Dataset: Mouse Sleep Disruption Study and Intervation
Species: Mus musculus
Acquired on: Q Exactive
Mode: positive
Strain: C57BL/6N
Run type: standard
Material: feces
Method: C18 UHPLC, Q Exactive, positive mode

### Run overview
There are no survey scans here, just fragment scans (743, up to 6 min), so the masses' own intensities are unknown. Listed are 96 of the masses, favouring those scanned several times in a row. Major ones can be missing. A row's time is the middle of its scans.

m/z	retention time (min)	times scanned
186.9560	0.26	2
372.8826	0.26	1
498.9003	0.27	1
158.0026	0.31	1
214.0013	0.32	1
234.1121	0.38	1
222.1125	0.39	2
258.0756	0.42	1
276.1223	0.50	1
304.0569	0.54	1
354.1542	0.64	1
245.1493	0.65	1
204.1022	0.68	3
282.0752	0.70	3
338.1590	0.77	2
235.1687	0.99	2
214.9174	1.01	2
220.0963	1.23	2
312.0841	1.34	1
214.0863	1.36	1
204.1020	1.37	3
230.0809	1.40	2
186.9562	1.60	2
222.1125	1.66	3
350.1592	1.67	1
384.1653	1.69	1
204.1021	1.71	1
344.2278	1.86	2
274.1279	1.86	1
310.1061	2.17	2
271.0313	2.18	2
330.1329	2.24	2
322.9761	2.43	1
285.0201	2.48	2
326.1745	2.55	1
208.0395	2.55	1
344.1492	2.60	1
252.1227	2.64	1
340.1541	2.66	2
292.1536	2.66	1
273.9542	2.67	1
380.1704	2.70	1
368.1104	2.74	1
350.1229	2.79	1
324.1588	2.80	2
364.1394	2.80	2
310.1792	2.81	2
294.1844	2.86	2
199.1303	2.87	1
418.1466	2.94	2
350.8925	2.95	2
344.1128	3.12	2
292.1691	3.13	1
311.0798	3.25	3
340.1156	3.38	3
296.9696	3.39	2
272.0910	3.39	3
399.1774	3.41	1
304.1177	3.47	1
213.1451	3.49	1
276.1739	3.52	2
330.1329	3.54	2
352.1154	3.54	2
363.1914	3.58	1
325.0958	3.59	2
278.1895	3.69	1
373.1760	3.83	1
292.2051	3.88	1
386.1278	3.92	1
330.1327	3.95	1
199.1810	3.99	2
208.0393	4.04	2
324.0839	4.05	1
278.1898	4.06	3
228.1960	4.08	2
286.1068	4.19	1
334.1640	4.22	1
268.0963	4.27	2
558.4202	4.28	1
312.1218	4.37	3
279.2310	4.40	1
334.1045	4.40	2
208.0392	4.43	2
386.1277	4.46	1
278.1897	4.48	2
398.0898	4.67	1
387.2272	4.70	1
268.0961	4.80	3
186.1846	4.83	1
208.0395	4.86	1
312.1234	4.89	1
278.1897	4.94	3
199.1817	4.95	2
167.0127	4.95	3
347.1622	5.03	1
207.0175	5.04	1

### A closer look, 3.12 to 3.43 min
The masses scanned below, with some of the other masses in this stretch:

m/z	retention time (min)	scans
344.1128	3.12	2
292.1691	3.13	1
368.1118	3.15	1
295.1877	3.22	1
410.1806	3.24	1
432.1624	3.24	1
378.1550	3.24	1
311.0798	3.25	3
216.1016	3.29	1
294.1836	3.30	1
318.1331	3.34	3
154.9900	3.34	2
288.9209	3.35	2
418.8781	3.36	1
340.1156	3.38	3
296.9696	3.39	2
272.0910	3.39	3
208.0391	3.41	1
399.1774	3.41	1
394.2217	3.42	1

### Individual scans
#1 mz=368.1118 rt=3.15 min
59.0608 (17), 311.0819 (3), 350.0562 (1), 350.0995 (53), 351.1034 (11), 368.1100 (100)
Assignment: Best ion formula, uncertain: C18H19NNaO6+. A better scan would help confirm this. (p = 0.59).
Assigned peaks:
  m/z 350.0995 C18H17NNaO5+ (H2O lost)
  m/z 368.1100 C18H19NNaO6+ precursor

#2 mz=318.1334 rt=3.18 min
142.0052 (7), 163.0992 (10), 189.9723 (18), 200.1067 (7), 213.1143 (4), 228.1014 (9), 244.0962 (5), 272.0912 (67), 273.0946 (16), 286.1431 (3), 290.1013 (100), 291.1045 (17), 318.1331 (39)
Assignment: Likely formula C17H19NO5 ([M+H]+, ion C17H20NO5+). A better scan would help confirm this. (p = 0.81).
Assigned peaks:
  m/z 163.0992 C10H13NO+•
  m/z 200.1067 C13H14NO+ (C4H6O4 lost)
  m/z 228.1014 C14H14NO2+ (C3H6O3 lost)
  m/z 244.0962 C14H14NO3+ (C3H6O2 lost)
  m/z 272.0912 C15H14NO4+ (C2H6O lost)
  m/z 290.1013 C15H16NO5+ (C2H4 lost)
  m/z 318.1331 C17H20NO5+ precursor

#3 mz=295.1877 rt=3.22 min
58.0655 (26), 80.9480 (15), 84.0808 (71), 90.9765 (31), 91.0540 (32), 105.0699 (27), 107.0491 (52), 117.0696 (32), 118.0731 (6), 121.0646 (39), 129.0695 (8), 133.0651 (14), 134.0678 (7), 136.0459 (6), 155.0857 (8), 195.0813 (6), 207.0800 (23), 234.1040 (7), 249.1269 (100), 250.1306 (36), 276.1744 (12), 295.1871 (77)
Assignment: Unassigned.

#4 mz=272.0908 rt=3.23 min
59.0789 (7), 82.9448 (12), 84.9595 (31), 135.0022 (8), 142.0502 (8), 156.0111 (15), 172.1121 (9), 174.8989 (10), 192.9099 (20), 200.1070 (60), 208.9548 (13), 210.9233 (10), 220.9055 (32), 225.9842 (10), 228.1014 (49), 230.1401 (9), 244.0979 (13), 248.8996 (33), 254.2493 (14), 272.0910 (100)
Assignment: Best ion formula, uncertain: C15H14NO4+. A better scan would help confirm this.

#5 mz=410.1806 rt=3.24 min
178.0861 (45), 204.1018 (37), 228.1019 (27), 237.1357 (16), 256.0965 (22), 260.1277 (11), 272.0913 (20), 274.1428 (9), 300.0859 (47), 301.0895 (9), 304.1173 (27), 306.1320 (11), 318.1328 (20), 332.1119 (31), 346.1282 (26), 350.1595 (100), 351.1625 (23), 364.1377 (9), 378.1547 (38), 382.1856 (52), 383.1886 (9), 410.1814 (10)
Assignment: Likely formula C20H27NO8 ([M+H]+, ion C20H28NO8+). (p = 0.85).
Assigned peaks:
  m/z 178.0861 C10H12NO2+
  m/z 204.1018 C12H14NO2+
  m/z 228.1019 C14H14NO2+ (C6H14O6 lost)
  m/z 237.1357 C13H19NO3+•
  m/z 260.1277 C15H18NO3+ (C5H10O5 lost)
  m/z 274.1428 C16H20NO3+ (C4H8O5 lost)
  m/z 300.0859 C13H16O8+•
  m/z 304.1173 C16H18NO5+ (C4H10O3 lost)
  m/z 306.1320 C16H20NO5+ (C4H8O3 lost)
  m/z 318.1328 C17H20NO5+ (C3H8O3 lost)
  m/z 332.1119 C17H18NO6+
  m/z 346.1282 C18H20NO6+
  m/z 350.1595 C18H24NO6+ (C2H4O2 lost)
  m/z 364.1377 C18H22NO7+ (C2H6O lost)
  m/z 378.1547 C19H24NO7+ (CH4O lost)
  m/z 382.1856 C19H28NO7+ (CO lost)
  m/z 410.1814 C20H28NO8+ precursor

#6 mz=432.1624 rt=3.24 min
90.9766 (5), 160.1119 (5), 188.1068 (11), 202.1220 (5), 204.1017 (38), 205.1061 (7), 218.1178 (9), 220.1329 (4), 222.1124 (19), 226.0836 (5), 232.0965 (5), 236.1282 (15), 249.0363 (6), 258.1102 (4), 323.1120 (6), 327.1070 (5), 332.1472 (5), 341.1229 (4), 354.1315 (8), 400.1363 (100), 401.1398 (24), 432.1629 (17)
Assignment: Comes out with scan 5, and the two masses fit one molecule, C20H27NO8, as [M+H]+ there and [M+Na]+ here. That would make the ion C20H27NNaO8+.
Assigned peaks:
  m/z 160.1119 C11H14N+
  m/z 188.1068 C12H14NO+
  m/z 202.1220 C13H16NO+
  m/z 204.1017 C12H14NO2+
  m/z 218.1178 C13H16NO2+
  m/z 220.1329 C13H18NO2+
  m/z 222.1124 C12H16NO3+
  m/z 226.0836 C12H13NNaO2+
  m/z 232.0965 C13H14NO3+
  m/z 236.1282 C13H18NO3+ (C7H9NaO5 lost)
  m/z 249.0363 C10H10NaO6+ (C10H17NO2 lost)
  m/z 258.1102 C13H17NNaO3+ (C7H10O5 lost)
  m/z 400.1363 C19H23NNaO7+ (CH4O lost)
  m/z 432.1629 C20H27NNaO8+ precursor

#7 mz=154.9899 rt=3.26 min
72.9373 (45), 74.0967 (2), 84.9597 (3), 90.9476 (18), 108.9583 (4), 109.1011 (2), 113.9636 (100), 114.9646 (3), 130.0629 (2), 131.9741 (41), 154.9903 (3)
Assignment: Likely inorganic or metal-containing ion. (p = 0.80)

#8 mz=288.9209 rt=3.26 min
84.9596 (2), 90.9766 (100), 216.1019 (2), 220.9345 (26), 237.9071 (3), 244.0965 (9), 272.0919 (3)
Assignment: Likely inorganic or metal-containing ion. (p = 0.80)

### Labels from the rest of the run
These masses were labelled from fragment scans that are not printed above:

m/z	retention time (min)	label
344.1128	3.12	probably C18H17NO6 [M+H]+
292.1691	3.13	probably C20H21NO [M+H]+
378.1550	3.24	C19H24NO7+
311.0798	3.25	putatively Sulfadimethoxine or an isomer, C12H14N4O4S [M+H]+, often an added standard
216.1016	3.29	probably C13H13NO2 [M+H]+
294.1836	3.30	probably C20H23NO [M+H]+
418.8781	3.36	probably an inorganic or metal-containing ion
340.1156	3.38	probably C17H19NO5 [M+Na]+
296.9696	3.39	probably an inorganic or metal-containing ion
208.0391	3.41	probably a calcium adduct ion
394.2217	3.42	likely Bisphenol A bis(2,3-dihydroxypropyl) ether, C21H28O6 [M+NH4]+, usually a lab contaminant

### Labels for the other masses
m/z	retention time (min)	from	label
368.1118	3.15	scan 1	tentatively C18H19NNaO6+
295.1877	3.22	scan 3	unlabelled
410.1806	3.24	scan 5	probably C20H27NO8 [M+H]+
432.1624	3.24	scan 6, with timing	probably [M+Na]+ of the molecule that gives 410.1806 (C20H27NO8)
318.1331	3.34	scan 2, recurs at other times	probably C17H19NO5 [M+H]+ (perhaps background, or a peak's tail)
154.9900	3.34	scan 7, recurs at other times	probably an inorganic or metal-containing ion (perhaps background, or a peak's tail)
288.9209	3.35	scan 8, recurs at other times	probably an inorganic or metal-containing ion (perhaps background, or a peak's tail)
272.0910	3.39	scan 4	tentatively C15H14NO4+
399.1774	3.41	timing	probably [M+Na]+ of the molecule that gives 394.2217 (likely Bisphenol A bis(2,3-dihydroxypropyl) ether), usually a lab contaminant

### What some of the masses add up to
- At 3.24 min, 2 masses probably come from one molecule, C20H27NO8: 410.1806 [M+H]+ and 432.1624 [M+Na]+.
- At 3.42 min, 2 masses probably come from one molecule, likely Bisphenol A bis(2,3-dihydroxypropyl) ether (C21H28O6), usually a lab contaminant: 394.2217 [M+NH4]+ and 399.1774 [M+Na]+.